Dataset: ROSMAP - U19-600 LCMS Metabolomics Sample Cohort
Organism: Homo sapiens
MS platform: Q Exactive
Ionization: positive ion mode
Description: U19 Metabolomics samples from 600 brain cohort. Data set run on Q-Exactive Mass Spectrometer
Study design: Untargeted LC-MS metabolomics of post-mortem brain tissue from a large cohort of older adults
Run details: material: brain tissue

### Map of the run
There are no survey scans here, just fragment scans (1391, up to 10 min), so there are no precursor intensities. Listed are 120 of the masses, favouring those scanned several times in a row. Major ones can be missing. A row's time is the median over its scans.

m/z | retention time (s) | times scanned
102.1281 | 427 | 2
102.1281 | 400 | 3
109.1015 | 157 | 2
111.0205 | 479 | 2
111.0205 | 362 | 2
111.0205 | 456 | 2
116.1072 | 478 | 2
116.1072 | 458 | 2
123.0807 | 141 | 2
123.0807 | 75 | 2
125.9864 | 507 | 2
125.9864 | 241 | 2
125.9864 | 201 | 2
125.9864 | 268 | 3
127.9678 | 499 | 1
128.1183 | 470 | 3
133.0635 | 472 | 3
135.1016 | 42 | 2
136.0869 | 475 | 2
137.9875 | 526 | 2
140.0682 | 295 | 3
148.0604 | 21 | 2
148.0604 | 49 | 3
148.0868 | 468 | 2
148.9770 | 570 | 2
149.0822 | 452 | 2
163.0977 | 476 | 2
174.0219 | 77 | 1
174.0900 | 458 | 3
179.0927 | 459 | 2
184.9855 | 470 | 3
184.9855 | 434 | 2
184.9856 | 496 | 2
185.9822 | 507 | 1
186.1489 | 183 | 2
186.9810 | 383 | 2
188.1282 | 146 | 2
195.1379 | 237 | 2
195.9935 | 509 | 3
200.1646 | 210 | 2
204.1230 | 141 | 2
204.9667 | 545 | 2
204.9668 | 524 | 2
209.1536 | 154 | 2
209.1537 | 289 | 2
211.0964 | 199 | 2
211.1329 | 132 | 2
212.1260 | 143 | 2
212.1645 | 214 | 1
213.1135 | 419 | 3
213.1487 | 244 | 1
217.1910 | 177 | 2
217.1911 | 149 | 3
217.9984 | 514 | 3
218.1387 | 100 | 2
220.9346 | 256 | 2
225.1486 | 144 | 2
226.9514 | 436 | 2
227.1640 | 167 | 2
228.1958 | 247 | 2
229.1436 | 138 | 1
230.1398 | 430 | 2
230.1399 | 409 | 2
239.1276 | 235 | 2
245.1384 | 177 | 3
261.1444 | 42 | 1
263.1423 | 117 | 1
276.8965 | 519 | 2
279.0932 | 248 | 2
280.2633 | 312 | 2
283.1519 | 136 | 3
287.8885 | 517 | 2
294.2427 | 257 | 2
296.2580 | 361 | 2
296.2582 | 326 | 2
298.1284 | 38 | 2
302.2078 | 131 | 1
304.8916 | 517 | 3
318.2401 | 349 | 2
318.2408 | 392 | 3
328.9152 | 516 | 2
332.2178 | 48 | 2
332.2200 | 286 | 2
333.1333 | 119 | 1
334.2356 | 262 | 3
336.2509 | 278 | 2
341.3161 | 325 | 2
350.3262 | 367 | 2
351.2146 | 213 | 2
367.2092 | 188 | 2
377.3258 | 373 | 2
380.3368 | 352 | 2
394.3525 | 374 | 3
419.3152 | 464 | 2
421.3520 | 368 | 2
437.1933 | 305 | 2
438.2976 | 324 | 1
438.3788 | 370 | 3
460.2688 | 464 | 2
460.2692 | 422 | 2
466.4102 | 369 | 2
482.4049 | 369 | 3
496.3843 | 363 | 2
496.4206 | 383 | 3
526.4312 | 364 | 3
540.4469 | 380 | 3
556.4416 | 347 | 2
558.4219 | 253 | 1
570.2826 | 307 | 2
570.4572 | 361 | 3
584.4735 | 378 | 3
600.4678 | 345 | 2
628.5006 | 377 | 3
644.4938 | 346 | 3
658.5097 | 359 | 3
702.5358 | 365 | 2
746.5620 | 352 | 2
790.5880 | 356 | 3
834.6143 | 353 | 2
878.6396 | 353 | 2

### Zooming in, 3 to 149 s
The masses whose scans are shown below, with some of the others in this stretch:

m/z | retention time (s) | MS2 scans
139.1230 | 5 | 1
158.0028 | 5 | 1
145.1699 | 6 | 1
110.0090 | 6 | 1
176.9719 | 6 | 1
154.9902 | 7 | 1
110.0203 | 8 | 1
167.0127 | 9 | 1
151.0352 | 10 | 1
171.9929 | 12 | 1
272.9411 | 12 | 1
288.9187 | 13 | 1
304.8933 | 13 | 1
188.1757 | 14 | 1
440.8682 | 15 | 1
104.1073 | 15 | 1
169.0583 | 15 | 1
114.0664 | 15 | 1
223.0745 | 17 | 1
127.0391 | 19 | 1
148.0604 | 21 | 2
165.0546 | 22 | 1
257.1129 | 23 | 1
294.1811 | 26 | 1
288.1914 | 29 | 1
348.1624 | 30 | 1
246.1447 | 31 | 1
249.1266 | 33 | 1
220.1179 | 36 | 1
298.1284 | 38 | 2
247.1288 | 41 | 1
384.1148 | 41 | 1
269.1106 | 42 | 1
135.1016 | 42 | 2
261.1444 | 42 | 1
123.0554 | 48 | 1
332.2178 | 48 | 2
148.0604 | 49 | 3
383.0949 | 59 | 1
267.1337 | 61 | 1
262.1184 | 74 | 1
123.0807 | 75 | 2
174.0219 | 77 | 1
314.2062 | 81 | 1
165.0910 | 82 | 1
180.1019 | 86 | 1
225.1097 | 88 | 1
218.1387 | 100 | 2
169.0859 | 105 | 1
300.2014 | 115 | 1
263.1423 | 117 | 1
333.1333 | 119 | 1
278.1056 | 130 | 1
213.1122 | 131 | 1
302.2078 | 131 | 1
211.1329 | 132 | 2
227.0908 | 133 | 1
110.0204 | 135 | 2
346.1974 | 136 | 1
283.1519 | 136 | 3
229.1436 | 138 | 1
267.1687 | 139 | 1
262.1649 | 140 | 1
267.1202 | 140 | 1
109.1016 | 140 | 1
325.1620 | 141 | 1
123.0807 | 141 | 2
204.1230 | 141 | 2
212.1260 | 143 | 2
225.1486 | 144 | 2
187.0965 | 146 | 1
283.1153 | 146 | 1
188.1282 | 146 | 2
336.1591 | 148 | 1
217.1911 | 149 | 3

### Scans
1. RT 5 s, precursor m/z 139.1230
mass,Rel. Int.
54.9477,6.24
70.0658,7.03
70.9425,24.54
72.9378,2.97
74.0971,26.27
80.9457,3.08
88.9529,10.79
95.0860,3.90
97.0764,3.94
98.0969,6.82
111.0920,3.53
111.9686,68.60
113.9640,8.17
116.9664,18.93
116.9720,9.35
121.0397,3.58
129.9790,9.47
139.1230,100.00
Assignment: Tentative composition C8H15N2+. Another ion of the same compound would help confirm this.

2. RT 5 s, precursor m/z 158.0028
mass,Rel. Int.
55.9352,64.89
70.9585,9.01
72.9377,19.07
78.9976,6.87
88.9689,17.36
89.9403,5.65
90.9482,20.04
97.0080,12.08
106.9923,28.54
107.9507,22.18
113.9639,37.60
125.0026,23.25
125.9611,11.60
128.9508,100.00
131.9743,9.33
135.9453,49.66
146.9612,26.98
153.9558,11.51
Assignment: Likely inorganic or metal-containing ion. Estimated probability 0.80.

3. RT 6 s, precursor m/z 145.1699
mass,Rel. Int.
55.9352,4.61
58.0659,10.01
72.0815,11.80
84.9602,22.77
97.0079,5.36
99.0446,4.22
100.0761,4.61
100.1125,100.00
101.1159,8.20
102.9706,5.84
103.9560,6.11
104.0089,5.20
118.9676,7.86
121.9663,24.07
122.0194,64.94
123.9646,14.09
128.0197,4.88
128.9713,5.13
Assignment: Ion C8H21N2+, likely [M+H]+ of C8H20N2; structure open.

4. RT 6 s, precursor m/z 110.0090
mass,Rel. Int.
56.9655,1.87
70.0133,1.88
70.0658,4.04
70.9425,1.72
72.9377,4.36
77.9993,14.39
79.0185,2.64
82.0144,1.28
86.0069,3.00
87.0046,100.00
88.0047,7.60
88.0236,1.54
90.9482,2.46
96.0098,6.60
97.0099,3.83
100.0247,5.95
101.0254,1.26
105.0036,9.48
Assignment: Reads as magnesium adduct ion (MgC3H4NO2+). Estimated probability 0.94.

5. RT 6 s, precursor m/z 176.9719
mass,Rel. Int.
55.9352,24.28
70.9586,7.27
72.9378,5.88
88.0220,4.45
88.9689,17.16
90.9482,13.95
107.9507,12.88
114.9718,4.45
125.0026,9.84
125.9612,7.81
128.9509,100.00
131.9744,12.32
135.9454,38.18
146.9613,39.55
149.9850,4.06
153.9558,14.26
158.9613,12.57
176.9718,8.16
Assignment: Likely inorganic or metal-containing ion. Estimated probability 0.80.

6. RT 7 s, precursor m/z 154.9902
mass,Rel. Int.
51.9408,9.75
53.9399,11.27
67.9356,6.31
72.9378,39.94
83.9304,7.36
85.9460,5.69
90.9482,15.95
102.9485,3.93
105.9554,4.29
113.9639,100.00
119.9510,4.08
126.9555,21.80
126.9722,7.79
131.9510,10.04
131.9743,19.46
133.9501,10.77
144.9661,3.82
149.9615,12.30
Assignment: Likely inorganic or metal-containing ion. Estimated probability 0.80.

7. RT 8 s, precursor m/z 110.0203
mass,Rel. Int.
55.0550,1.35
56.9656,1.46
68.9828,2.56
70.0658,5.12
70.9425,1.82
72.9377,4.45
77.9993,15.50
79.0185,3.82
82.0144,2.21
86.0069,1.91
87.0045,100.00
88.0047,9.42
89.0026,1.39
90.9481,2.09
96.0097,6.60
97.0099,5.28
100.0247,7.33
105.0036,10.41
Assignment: Likely inorganic or metal-containing ion. Estimated probability 0.91.

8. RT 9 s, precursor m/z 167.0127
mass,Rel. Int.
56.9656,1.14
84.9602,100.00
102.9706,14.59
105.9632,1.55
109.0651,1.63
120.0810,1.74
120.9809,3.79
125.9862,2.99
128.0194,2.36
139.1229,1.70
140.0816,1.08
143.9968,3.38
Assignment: Likely inorganic or metal-containing ion. Estimated probability 0.80.

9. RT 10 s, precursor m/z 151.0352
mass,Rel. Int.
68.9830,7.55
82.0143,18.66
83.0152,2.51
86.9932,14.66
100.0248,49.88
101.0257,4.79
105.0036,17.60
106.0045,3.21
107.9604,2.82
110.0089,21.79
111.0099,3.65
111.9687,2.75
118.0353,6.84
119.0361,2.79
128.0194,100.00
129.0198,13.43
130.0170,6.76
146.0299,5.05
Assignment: Reads as magnesium adduct ion (MgC5H7N2O2+). Estimated probability 0.79.

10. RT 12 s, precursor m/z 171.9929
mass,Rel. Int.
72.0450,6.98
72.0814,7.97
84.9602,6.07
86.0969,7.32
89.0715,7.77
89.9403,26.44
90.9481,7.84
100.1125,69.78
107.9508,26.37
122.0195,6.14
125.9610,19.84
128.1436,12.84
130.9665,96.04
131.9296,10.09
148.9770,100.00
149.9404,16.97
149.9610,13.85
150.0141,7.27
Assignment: Likely inorganic or metal-containing ion. Estimated probability 0.80.

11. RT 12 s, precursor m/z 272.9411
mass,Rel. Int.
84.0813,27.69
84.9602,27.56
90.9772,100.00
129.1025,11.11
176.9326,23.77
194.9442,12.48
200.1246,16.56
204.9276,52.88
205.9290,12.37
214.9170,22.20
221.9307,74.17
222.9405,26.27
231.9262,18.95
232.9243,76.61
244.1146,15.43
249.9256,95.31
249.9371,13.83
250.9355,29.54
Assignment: Likely inorganic or metal-containing ion. Estimated probability 0.80.

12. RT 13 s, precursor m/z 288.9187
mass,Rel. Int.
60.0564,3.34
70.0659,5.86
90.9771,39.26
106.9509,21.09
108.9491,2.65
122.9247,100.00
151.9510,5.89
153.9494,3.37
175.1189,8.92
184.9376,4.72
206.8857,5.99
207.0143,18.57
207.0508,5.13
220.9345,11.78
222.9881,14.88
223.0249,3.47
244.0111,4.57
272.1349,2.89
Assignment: Likely inorganic or metal-containing ion. Estimated probability 0.80.

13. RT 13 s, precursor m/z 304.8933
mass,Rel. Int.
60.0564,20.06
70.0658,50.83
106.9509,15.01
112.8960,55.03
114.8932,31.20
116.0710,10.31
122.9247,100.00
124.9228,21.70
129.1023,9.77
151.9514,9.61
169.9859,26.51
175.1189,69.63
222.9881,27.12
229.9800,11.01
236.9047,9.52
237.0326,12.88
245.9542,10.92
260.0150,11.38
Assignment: Likely inorganic or metal-containing ion. This scan alone may not settle the call. Estimated probability 0.78.

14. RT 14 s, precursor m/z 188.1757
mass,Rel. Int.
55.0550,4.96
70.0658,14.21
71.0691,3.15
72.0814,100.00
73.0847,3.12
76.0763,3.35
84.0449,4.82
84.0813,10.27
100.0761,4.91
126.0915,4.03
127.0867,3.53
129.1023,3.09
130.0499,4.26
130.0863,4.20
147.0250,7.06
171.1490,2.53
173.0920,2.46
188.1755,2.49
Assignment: [M+H]+ of C9H21N3O; best candidate, uncertain: N1-Acetylspermidine, CC(=O)NCCCNCCCCN. Estimated probability 0.58. Likely class: Carboximidic acids and derivatives.
Peaks:
55.0550 = C4H7+ loss of C5H15N3O
70.0658 = C4H8N+ loss of C5H14N2O
72.0814 = C4H10N+ loss of C5H12N2O
84.0449 = C4H6NO+
84.0813 = C5H10N+ loss of C4H12N2O
100.0761 = C5H10NO+ loss of C4H12N2
188.1755 = precursor
Possible structures for C9H21N3O [M+H]+ (probability):
58% N1-Acetylspermidine, CC(=O)NCCCNCCCCN
3% N8-Acetylspermidine, CC(=O)NCCCCNCCCN
39% none of these

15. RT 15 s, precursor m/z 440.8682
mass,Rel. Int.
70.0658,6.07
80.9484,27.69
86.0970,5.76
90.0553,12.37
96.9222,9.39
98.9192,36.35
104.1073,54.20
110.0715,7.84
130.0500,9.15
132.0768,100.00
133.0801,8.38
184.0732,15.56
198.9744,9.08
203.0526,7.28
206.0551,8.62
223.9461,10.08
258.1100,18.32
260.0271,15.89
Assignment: Likely inorganic or metal-containing ion. This scan alone may not settle the call. Estimated probability 0.78.

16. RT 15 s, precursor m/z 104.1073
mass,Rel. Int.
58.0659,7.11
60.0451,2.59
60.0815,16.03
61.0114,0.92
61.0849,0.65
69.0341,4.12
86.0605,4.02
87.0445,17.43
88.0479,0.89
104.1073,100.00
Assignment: Ion formula C5H14NO+; adduct and structure open. Estimated probability 0.99. Likely class: Organonitrogen compounds.
Peaks:
58.0659 = C3H8N+ loss of C2H6O
60.0451 = C2H6NO+ loss of C3H8
60.0815 = C3H10N+ loss of C2H4O
104.1073 = precursor

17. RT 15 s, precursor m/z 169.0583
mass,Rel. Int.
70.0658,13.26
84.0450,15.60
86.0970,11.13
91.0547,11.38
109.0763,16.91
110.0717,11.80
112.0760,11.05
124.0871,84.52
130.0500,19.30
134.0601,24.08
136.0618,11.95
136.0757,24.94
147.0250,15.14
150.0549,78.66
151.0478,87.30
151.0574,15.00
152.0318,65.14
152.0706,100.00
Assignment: Ion formula C5H10N2NaO3+; adduct and structure open. Much of the strong signal is not assigned to this ion.

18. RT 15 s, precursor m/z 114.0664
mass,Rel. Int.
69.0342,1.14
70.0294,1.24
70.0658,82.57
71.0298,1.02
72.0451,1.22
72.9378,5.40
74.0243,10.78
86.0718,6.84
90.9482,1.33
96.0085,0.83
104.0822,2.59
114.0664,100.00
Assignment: Ion formula C4H8N3O+; adduct and structure open.

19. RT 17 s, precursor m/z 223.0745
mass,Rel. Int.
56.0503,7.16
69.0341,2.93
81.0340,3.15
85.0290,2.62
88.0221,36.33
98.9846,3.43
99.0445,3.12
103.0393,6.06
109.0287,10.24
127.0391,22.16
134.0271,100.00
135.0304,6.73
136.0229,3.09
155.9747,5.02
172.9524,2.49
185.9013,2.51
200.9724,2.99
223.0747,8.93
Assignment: Likely Cystathionine, NC(CCSCC(N)C(=O)O)C(=O)O (C7H14N2O4S, [M+H]+). Estimated probability 0.83.
Peaks:
56.0503 = C3H6N+ loss of C4H9NO4S
88.0221 = C3H6NS+ loss of C4H9NO4
103.0393 = C4H7O3+ loss of C3H8N2OS
109.0287 = C6H5O2+
127.0391 = C6H7O3+
134.0271 = C4H8NO2S+ loss of C3H7NO2
223.0747 = precursor
Possible structures for C7H14N2O4S [M+H]+ (probability):
83% Cystathionine, NC(CCSCC(N)C(=O)O)C(=O)O
17% none of these

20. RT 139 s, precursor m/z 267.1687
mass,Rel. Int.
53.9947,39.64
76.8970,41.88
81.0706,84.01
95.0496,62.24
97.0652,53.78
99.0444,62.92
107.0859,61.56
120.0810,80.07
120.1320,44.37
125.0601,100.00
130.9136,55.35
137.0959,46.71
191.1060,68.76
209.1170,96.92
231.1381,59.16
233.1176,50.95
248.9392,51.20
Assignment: Tentative composition C12H24N2NaO3+. Another ion of the same compound would help confirm this. Estimated probability 0.67.
Peaks:
81.0706 = C6H9+ loss of C6H15N2NaO3
95.0496 = C6H7O+
97.0652 = C6H9O+ loss of C6H15N2NaO2
99.0444 = C5H7O2+ loss of C7H17N2NaO
107.0859 = C8H11+
120.0810 = C8H10N+
125.0601 = C7H9O2+
137.0959 = C9H13O+

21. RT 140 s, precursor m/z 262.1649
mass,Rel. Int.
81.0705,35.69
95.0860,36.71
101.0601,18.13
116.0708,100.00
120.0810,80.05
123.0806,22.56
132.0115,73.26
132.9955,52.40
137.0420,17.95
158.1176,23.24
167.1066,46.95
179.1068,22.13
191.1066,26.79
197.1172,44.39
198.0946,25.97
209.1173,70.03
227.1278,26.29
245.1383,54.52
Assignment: Tentative composition C12H24NO5+. Estimated probability 0.74.
Peaks:
81.0705 = C6H9+ loss of C6H15NO5
95.0860 = C7H11+ loss of C5H13NO5
101.0601 = C5H9O2+ loss of C7H15NO3
123.0806 = C8H11O+
158.1176 = C8H16NO2+ loss of C4H8O3
167.1066 = C10H15O2+
179.1068 = C11H15O2+
191.1066 = C12H15O2+
197.1172 = C11H17O3+
209.1173 = C12H17O3+ loss of 2 H2O + NH3
227.1278 = C12H19O4+ loss of H2O + NH3
245.1383 = C12H21O5+ loss of NH3

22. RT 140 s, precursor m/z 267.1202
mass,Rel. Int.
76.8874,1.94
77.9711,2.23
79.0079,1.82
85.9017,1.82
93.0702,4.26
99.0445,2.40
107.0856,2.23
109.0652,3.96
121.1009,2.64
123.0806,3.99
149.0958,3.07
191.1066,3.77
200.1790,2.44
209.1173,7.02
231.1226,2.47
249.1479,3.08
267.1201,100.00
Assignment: Ion C12H20NaO5+, likely [M+Na]+ of C12H20O5; structure open. This scan alone may not settle the call. Estimated probability 0.70.
Peaks:
93.0702 = C7H9+ loss of C5H11NaO5
99.0445 = C5H7O2+ loss of C7H13NaO3
107.0856 = C8H11+ loss of C4H9NaO5
109.0652 = C7H9O+ loss of C5H11NaO4
121.1009 = C9H13+ loss of C3H7NaO5
123.0806 = C8H11O+ loss of C4H9NaO4
149.0958 = C10H13O+
191.1066 = C12H15O2+
209.1173 = C12H17O3+
231.1226 = C11H19O5+ loss of CHNa
267.1201 = precursor

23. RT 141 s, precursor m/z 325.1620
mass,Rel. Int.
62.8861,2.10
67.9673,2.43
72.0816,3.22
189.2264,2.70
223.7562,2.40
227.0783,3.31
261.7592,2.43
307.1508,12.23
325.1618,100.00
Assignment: Tentative composition C15H26NaO6+. This scan alone may not settle the call.

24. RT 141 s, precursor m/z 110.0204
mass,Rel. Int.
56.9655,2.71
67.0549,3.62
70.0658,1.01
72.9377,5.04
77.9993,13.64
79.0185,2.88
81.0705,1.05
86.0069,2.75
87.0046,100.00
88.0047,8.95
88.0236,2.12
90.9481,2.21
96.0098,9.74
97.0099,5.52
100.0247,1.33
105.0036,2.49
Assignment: Likely inorganic or metal-containing ion. This scan alone may not settle the call. Estimated probability 0.89.

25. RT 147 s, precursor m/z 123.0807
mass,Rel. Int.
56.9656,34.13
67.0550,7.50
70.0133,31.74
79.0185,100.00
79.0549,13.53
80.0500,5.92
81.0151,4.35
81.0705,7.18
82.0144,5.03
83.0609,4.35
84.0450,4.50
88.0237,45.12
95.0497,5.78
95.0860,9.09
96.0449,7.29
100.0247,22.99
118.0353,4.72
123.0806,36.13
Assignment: Ion C8H11O+, likely [M+H]+ of C8H10O; structure open.

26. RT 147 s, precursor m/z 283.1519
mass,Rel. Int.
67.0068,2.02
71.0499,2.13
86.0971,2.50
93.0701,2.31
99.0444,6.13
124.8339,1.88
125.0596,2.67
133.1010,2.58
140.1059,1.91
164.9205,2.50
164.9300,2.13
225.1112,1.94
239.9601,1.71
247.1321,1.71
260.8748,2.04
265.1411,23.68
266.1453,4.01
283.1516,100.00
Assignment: Losses from the precursor: H2O to 265.1411. Small ions: 133.1010 C10H13+, 125.0596 C7H9O2+, 99.0444 C5H7O2+, 93.0701 C7H9+, 86.0971 C5H12N+. No confident formula. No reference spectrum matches.

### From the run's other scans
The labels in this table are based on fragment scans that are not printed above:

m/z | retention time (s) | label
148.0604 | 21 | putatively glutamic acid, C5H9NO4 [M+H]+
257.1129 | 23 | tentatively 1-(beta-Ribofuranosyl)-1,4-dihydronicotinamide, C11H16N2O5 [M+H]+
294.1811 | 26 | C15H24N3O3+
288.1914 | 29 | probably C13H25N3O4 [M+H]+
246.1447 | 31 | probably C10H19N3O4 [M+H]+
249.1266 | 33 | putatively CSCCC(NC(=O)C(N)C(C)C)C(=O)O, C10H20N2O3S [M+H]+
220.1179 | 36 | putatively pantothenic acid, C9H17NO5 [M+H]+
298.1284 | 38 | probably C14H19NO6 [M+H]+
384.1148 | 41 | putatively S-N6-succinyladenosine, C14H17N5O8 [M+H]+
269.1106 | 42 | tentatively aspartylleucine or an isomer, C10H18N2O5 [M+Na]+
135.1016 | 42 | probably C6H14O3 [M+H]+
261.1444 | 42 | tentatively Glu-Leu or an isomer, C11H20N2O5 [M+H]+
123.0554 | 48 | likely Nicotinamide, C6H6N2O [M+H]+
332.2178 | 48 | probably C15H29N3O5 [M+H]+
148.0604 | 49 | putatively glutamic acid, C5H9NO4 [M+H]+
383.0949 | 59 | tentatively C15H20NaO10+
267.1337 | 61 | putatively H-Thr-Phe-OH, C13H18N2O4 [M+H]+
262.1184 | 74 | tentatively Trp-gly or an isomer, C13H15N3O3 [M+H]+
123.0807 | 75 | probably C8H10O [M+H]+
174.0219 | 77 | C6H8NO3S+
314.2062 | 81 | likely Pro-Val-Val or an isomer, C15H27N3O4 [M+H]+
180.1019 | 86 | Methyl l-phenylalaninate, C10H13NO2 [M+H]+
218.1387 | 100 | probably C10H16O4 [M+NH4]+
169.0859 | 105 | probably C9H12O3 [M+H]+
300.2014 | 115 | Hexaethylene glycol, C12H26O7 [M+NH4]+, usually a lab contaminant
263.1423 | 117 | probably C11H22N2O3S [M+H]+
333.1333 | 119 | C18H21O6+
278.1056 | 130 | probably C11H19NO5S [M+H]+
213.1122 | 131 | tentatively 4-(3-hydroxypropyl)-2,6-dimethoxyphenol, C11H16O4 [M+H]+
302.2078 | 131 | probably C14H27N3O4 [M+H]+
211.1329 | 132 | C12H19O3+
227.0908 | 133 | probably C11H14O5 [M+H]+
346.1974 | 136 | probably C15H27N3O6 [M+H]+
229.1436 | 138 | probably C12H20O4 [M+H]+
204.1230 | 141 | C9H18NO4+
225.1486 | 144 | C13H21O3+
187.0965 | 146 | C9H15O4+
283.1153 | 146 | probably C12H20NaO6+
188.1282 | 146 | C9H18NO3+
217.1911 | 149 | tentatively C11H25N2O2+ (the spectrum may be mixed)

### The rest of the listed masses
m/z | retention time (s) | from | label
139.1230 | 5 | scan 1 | tentatively C8H15N2+
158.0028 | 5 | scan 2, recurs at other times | probably an inorganic or metal-containing ion (perhaps background, or a peak's tail)
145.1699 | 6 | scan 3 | probably C8H20N2 [M+H]+
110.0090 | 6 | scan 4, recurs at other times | probably a magnesium adduct ion (perhaps background, or a peak's tail)
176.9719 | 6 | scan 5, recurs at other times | probably an inorganic or metal-containing ion (perhaps background, or a peak's tail)
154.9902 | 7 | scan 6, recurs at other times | probably an inorganic or metal-containing ion (perhaps background, or a peak's tail)
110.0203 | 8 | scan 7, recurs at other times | probably an inorganic or metal-containing ion (perhaps background, or a peak's tail)
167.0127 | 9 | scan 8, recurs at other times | probably an inorganic or metal-containing ion (perhaps background, or a peak's tail)
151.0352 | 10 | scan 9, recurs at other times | probably a magnesium adduct ion (perhaps background, or a peak's tail)
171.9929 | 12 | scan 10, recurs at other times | probably an inorganic or metal-containing ion (perhaps background, or a peak's tail)
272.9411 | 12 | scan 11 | probably an inorganic or metal-containing ion
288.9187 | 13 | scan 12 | probably an inorganic or metal-containing ion
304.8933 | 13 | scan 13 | probably an inorganic or metal-containing ion
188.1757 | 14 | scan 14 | tentatively N1-Acetylspermidine, C9H21N3O [M+H]+
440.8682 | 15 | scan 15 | probably an inorganic or metal-containing ion
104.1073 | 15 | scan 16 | C5H14NO+
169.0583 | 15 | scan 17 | probably C5H10N2NaO3+ (the spectrum may be mixed)
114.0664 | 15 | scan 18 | probably C4H8N3O+
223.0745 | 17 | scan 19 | likely Cystathionine, C7H14N2O4S [M+H]+
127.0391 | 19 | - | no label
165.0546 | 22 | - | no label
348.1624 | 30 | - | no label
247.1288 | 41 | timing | probably [M+H]+ of the molecule that gives 269.1106 (tentatively aspartylleucine or an isomer)
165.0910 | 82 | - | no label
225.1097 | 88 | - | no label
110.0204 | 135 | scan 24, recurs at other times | probably an inorganic or metal-containing ion (perhaps background, or a peak's tail)
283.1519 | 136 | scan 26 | no label
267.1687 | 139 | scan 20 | tentatively C12H24N2NaO3+
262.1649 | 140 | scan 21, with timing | probably [M+NH4]+ of the molecule that gives 267.1202 (C12H20O5)
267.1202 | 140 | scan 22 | probably C12H20O5 [M+Na]+
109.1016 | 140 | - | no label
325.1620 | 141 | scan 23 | tentatively C15H26NaO6+
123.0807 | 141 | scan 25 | probably C8H10O [M+H]+
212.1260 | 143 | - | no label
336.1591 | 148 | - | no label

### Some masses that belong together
- At 42 s, 2 masses probably come from one molecule, tentatively aspartylleucine or an isomer (C10H18N2O5): 269.1106 [M+Na]+ and 247.1288 [M+H]+.
- At 140 s, 2 masses probably come from one molecule, C12H20O5: 267.1202 [M+Na]+ and 262.1649 [M+NH4]+.